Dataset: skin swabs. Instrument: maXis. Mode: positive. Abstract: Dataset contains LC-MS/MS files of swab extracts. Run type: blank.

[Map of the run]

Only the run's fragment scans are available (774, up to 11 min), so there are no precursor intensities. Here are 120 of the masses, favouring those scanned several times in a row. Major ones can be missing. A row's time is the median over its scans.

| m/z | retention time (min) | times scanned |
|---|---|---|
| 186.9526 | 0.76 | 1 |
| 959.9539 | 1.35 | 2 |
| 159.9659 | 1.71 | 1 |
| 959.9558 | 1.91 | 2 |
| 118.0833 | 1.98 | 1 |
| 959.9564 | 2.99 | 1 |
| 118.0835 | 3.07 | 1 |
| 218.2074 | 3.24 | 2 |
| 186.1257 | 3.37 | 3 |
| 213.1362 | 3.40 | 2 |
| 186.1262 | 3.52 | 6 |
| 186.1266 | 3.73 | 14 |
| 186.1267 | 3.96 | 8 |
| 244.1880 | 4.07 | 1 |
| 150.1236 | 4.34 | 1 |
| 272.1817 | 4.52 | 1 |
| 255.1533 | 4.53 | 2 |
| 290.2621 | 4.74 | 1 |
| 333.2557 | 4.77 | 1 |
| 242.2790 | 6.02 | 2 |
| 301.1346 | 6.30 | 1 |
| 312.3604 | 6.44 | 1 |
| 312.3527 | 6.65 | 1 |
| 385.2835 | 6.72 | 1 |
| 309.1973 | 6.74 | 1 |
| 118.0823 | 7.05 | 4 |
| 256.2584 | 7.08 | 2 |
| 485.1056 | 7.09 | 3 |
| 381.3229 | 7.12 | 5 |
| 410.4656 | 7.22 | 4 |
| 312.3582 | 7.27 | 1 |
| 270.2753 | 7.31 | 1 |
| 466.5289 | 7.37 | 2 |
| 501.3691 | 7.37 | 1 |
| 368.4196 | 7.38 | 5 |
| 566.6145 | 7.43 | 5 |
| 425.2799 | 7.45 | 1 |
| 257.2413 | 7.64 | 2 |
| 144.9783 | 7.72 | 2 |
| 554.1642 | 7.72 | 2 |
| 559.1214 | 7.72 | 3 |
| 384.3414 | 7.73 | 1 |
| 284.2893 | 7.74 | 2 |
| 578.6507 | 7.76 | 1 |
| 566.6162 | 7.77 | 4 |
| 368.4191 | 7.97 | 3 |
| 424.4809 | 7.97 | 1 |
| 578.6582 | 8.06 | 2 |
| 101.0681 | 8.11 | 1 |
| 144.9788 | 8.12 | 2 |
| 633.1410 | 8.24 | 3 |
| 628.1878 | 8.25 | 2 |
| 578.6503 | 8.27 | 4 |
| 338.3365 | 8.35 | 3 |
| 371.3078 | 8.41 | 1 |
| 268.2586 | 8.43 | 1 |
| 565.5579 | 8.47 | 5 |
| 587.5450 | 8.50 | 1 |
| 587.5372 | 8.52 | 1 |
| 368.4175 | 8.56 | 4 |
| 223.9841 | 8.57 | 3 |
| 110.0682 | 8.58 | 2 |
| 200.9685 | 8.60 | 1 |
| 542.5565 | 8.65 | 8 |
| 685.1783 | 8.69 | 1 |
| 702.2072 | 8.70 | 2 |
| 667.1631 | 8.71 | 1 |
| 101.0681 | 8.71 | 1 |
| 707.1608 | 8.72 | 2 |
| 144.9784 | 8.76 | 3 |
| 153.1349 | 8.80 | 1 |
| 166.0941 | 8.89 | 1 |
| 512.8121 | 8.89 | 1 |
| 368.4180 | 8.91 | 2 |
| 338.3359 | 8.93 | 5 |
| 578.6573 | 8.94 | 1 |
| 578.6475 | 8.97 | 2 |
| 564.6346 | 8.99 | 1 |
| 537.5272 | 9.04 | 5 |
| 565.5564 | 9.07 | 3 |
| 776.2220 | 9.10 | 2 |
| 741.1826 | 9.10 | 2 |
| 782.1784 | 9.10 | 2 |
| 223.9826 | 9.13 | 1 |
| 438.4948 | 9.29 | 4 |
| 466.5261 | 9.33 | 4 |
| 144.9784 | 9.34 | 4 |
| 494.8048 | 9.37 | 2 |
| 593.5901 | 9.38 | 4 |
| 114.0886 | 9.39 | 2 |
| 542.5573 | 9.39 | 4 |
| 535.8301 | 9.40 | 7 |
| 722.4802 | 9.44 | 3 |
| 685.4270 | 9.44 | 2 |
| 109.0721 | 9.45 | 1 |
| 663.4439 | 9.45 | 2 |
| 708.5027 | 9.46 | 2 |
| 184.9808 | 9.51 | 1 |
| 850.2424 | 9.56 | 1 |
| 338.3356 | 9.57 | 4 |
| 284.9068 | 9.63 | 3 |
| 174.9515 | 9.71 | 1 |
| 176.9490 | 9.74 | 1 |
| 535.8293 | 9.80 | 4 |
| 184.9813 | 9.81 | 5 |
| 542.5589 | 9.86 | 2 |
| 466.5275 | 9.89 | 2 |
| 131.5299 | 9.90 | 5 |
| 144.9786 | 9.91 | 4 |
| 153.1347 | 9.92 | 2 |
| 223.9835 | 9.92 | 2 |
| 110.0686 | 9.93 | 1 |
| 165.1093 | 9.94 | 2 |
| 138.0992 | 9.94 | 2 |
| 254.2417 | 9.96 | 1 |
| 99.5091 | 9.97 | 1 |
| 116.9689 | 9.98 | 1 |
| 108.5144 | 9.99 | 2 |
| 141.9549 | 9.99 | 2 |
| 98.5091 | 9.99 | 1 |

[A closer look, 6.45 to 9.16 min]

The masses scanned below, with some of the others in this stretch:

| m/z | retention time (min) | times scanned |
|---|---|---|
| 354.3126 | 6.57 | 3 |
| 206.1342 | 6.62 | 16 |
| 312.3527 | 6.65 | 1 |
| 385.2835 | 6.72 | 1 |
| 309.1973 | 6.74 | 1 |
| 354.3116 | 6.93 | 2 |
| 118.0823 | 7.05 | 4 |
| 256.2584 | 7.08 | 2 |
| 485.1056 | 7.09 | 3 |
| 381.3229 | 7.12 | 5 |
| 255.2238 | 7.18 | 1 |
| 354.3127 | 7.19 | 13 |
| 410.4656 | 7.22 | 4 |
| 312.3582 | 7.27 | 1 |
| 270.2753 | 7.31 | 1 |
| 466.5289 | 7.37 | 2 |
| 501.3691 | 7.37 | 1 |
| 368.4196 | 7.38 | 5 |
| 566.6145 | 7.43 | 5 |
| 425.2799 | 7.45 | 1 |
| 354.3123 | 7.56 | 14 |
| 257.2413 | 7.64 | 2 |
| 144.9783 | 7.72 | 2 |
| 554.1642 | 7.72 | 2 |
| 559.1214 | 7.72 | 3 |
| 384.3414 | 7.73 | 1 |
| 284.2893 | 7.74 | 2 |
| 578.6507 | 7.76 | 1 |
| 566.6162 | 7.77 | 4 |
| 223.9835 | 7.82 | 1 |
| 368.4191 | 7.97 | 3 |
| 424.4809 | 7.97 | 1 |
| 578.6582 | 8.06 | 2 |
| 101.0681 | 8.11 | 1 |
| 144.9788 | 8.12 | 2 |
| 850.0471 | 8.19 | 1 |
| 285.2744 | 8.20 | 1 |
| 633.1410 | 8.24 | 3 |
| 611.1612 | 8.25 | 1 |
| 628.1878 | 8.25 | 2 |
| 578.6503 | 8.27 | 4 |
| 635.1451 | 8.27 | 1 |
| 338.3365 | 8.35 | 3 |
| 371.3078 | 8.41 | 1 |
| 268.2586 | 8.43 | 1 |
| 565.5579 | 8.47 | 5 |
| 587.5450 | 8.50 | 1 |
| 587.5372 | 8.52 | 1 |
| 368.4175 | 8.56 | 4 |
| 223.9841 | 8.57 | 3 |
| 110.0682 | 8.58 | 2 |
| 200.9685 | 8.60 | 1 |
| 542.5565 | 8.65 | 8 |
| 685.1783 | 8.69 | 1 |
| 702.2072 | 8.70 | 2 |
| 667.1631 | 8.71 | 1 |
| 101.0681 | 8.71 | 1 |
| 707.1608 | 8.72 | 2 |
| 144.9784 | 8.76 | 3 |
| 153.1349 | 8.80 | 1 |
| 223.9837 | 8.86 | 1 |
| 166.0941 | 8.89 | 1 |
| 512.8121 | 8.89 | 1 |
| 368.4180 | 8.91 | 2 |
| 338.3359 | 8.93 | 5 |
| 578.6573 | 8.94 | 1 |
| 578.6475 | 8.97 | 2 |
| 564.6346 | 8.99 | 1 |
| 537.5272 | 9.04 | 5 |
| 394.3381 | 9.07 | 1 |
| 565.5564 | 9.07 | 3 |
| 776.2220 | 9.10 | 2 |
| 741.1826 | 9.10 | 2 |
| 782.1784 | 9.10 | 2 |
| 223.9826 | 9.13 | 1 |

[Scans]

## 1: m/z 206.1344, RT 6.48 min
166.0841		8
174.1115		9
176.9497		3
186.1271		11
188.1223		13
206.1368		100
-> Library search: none. No formula scored well. Losses from the precursor: H2O to 188.1223, HF to 186.1271.

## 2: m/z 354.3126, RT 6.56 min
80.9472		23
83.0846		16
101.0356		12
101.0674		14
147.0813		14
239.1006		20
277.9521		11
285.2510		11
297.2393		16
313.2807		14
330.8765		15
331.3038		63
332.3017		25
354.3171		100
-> Best ion formula, uncertain: C23H41NNa+. Another ion of the same compound would help confirm this. Some main peaks are unassigned, so the spectrum may be mixed.

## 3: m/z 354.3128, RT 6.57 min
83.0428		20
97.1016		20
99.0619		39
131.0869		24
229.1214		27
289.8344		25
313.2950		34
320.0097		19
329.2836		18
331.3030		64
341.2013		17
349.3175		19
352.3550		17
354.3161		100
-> Best ion formula, uncertain: C23H41NNa+. Another ion of the same compound would help confirm this. Some main peaks are unassigned, so the spectrum may be mixed.

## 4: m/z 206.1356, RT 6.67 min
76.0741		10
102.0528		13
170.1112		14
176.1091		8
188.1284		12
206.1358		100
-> Composition C9H20NO4+; not identified further.

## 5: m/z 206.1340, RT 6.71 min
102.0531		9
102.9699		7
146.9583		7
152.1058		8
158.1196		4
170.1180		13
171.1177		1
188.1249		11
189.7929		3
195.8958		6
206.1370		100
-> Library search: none. No formula scored well. Losses from the precursor: H2O to 188.1249.

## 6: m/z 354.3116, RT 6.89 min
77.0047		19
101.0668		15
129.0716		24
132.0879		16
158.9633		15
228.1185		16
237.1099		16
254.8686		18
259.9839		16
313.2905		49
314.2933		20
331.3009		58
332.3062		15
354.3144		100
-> Best ion formula, uncertain: C23H41NNa+. Another ion of the same compound would help confirm this. Some main peaks are unassigned, so the spectrum may be mixed.

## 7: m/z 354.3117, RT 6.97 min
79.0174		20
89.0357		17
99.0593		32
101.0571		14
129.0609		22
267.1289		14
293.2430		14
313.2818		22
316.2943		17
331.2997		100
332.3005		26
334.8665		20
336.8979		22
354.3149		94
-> Best ion formula, uncertain: C23H41NNa+. Another ion of the same compound would help confirm this. Some main peaks are unassigned, so the spectrum may be mixed.

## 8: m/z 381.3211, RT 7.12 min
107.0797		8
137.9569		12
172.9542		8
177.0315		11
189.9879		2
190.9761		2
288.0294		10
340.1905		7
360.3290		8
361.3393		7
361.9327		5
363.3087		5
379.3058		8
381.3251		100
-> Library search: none. No formula scored well. Losses from the precursor: H2O to 363.3087. Small ions: 107.0797 C3H11N2O2+.

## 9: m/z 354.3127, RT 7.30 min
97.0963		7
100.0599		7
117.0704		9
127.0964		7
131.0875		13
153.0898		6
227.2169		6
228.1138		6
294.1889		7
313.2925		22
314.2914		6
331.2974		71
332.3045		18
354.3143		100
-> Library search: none. No formula scored well.

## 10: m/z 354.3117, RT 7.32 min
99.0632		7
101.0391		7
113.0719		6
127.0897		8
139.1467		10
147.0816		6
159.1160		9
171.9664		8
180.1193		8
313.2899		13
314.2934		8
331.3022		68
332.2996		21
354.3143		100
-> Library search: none. No formula scored well. Small ions: 139.1467 C10H19+, 113.0719 C5H9N2O+.

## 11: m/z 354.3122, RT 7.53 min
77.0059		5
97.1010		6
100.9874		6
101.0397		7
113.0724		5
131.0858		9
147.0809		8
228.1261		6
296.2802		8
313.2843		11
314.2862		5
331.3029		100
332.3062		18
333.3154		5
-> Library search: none. No formula scored well. Small ions: 113.0724 C5H9N2O+, 97.1010 C7H13+.

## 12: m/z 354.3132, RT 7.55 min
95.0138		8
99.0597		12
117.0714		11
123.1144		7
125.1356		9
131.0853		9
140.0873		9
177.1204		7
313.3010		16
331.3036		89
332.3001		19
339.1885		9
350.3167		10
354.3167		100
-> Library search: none. No formula scored well.

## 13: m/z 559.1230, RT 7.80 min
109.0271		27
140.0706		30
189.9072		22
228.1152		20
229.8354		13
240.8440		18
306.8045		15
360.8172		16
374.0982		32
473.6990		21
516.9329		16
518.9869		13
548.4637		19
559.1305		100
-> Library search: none. Formula candidates: C24H34BrCl2N4O2+, score 0.18.

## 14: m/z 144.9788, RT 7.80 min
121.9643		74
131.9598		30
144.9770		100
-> Likely inorganic or metal-containing ion. A better scan would help confirm this.

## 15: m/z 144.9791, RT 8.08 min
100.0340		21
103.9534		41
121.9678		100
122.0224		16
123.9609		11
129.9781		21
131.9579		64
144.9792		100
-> Likely inorganic or metal-containing ion. A better scan would help confirm this.

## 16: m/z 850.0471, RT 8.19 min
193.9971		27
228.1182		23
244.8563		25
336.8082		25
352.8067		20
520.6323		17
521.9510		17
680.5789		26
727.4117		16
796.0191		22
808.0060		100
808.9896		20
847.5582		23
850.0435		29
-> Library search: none. No formula scored well. Losses from the precursor: C3H6 to 808.0060, 3 H2O to 796.0191.

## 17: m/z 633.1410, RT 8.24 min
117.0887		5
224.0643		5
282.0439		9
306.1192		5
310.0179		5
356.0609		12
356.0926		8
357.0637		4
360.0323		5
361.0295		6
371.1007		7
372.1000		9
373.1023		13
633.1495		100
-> Best ion formula, uncertain: C27H30NaO16+.
Peak assignments: 361.0295 C18H10NaO7+; 373.1023 C21H18NaO5+

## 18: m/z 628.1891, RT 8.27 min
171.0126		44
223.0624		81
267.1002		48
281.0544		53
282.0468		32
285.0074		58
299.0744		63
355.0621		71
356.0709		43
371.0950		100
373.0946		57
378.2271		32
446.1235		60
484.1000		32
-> Best ion formula, uncertain: C27H34NO16+. A better scan would help confirm this.
Peak assignments: 267.1002 C17H15O3+; 282.0468 C8H12NO10+; 285.0074 C7H9O12+; 299.0744 C13H15O8+; 355.0621 C15H15O10+; 371.0950 C16H19O10+

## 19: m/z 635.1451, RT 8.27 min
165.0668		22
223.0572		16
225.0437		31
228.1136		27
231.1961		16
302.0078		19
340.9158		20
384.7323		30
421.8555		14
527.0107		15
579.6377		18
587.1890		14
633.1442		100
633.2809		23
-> Best ion formula, uncertain: C27H30NaO16+. The selected precursor is its M+2 isotope peak.

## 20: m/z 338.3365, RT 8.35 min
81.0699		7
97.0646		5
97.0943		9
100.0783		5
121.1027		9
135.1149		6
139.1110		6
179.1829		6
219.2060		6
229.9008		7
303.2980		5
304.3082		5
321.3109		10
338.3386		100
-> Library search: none. No formula scored well. Losses from the precursor: NH3 to 321.3109, H2O + NH3 to 303.2980. Small ions: 121.1027 C9H13+.

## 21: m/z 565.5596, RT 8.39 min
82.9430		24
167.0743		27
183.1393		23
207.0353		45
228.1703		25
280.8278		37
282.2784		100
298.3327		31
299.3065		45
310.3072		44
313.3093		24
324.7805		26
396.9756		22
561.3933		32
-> Composition C36H73N2O2+; not identified further. A better scan would help confirm this.

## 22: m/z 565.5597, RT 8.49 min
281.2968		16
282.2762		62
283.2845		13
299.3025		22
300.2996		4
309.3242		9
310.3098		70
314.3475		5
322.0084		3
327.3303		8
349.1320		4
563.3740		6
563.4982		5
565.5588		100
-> Likely N-[2-(hexadecanoylamino)ethyl]octadecanamide, CCCCCCCCCCCCCCCCCC(=O)NCCNC(=O)CCCCCCCCCCCCCCC or a close isomer (C36H72N2O2, [M+H]+).
Peak assignments: 281.2968 C18H37N2+; 282.2762 C18H36NO+; 299.3025 C18H39N2O+; 309.3242 C20H41N2+; 310.3098 C20H40NO+

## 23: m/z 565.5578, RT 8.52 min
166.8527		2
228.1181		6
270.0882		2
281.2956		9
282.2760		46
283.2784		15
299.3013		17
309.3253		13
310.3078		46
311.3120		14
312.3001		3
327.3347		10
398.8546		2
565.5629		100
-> Likely N-[2-(hexadecanoylamino)ethyl]octadecanamide, CCCCCCCCCCCCCCCCCC(=O)NCCNC(=O)CCCCCCCCCCCCCCC or a close isomer (C36H72N2O2, [M+H]+).
Peak assignments: 281.2956 C18H37N2+; 282.2760 C18H36NO+; 309.3253 C20H41N2+; 310.3078 C20H40NO+; 327.3347 C20H43N2O+; 565.5629 C36H73N2O2+ precursor

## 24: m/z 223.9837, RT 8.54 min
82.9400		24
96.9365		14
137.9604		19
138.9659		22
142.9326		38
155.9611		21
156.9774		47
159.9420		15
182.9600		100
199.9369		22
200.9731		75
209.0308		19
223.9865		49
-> Likely inorganic or metal-containing ion. A better scan would help confirm this.

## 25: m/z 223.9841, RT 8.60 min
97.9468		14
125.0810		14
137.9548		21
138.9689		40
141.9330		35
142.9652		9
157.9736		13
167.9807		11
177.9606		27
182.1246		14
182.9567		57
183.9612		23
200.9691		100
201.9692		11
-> Likely inorganic or metal-containing ion. A better scan would help confirm this.

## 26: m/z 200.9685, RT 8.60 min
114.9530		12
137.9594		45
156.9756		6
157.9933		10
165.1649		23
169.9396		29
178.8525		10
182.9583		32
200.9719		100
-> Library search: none. No formula scored well. Losses from the precursor: H2O to 182.9583.

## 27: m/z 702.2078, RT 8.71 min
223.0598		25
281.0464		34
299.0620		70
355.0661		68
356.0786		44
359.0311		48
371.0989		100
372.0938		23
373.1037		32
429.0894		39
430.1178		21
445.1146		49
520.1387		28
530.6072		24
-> Likely siloxane background ion. A better scan would help confirm this.

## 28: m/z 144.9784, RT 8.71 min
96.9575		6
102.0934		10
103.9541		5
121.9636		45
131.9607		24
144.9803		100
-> Likely inorganic or metal-containing ion. A better scan would help confirm this.

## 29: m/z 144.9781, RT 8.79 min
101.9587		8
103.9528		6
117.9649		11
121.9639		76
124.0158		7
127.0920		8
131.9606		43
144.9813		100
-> Likely inorganic or metal-containing ion.

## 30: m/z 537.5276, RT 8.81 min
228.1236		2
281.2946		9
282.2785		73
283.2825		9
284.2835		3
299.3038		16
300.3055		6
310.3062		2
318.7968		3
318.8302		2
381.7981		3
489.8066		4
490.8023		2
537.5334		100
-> [M+H]+ of C34H68N2O2; a weak lead is N-[2-(hexadecanoylamino)ethyl]hexadecanamide, CCCCCCCCCCCCCCCC(=O)NCCNC(=O)CCCCCCCCCCCCCCC or something close to it.
Peak assignments: 281.2946 C18H37N2+; 282.2785 C18H36NO+; 299.3038 C18H39N2O+; 537.5334 C34H69N2O2+ precursor

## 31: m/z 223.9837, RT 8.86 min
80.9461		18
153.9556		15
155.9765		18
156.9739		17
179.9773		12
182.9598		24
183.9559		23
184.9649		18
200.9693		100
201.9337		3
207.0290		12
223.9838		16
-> Likely inorganic or metal-containing ion. A better scan would help confirm this.

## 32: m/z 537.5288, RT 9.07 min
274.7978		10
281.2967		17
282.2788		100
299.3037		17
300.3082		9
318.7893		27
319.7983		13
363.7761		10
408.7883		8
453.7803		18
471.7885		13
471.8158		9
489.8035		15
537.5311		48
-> Best ion formula, uncertain: C34H69N2O2+. A better scan would help confirm this.
Peak assignments: 281.2967 C18H37N2+; 282.2788 C18H36NO+; 299.3037 C18H39N2O+; 537.5311 C34H69N2O2+ precursor
Ranked candidates for C34H68N2O2 [M+H]+: N-[2-(hexadecanoylamino)ethyl]hexadecanamide, CCCCCCCCCCCCCCCC(=O)NCCNC(=O)CCCCCCCCCCCCCCC (0.20); other (0.80)

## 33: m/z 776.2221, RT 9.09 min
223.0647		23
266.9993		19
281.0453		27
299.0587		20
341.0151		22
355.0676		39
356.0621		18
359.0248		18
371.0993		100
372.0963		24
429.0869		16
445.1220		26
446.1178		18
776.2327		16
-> Likely siloxane background ion.

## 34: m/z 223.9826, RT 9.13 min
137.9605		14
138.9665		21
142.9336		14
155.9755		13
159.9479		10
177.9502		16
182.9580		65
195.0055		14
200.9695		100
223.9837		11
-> Likely inorganic or metal-containing ion. A better scan would help confirm this.

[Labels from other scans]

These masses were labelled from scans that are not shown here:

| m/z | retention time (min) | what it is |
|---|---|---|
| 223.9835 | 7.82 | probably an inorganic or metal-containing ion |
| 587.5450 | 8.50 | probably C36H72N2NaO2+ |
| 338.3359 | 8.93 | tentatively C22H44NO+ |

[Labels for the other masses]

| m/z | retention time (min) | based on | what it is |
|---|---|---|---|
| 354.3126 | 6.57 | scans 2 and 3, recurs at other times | tentatively C23H41NNa+ (the spectrum may be mixed) (perhaps background, or a peak's tail) |
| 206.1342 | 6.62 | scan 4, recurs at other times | probably C9H20NO4+ (perhaps background, or a peak's tail) |
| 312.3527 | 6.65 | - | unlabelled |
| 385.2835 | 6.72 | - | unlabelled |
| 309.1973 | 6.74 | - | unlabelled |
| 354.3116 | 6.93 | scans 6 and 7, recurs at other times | tentatively C23H41NNa+ (the spectrum may be mixed) (perhaps background, or a peak's tail) |
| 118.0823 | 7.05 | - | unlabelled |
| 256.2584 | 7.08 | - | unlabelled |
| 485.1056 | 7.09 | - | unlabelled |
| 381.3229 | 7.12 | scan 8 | unlabelled |
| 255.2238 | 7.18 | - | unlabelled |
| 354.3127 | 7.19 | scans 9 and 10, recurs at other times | unlabelled (perhaps background, or a peak's tail) |
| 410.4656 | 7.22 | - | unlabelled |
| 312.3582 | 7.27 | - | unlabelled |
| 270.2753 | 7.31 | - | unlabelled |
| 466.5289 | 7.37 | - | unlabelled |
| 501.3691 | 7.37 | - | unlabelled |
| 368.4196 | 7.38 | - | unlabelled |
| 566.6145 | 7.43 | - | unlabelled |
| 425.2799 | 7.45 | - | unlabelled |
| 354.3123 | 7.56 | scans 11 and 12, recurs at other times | unlabelled (perhaps background, or a peak's tail) |
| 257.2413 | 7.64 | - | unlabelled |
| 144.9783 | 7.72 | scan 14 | probably an inorganic or metal-containing ion |
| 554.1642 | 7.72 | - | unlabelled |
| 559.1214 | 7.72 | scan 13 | unlabelled |
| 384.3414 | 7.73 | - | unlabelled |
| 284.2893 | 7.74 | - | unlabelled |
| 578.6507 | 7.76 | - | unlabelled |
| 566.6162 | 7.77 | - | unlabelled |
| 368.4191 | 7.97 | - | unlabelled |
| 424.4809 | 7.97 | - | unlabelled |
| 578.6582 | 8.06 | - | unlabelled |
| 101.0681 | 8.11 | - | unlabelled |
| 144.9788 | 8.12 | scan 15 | probably an inorganic or metal-containing ion |
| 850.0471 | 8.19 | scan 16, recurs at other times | unlabelled (perhaps background, or a peak's tail) |
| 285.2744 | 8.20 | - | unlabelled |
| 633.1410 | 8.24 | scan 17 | tentatively C27H30NaO16+ |
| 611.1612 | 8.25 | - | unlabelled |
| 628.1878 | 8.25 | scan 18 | tentatively C27H34NO16+ |
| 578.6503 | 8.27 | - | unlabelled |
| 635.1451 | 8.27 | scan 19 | perhaps an isotope peak of C27H30NaO16+ |
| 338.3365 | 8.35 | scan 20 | unlabelled |
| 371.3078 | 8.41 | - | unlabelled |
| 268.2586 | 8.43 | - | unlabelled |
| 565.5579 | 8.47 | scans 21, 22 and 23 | likely N-[2-(hexadecanoylamino)ethyl]octadecanamide or an isomer, C36H72N2O2 [M+H]+, usually a lab contaminant |
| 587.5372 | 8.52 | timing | probably [M+Na]+ of the molecule that gives 565.5579 (likely N-[2-(hexadecanoylamino)ethyl]octadecanamide or an isomer), usually a lab contaminant |
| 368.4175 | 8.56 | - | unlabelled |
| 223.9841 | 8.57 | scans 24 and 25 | probably an inorganic or metal-containing ion |
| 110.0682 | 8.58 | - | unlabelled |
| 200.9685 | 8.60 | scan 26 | unlabelled |
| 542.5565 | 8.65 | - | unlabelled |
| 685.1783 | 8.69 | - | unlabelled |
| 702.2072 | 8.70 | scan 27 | probably a siloxane background ion |
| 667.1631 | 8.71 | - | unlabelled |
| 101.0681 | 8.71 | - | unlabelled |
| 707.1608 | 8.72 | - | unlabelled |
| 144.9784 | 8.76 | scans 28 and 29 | probably an inorganic or metal-containing ion |
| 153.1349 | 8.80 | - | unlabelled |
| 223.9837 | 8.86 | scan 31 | probably an inorganic or metal-containing ion |
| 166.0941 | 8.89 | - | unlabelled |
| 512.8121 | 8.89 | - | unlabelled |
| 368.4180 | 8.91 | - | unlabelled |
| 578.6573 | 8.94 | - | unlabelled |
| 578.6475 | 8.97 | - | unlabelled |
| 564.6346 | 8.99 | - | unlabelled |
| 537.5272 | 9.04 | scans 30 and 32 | tentatively N-[2-(hexadecanoylamino)ethyl]hexadecanamide or an isomer, C34H68N2O2 [M+H]+, usually a lab contaminant |
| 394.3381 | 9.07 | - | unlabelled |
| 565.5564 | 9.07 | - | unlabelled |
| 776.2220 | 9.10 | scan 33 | probably a siloxane background ion |
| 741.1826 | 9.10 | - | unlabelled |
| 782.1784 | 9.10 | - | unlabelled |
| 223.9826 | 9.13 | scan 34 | probably an inorganic or metal-containing ion |

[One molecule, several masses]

- At 8.47 min, 2 masses probably come from one molecule, likely N-[2-(hexadecanoylamino)ethyl]octadecanamide or an isomer (C36H72N2O2), usually a lab contaminant: 565.5579 [M+H]+ and 587.5372 [M+Na]+.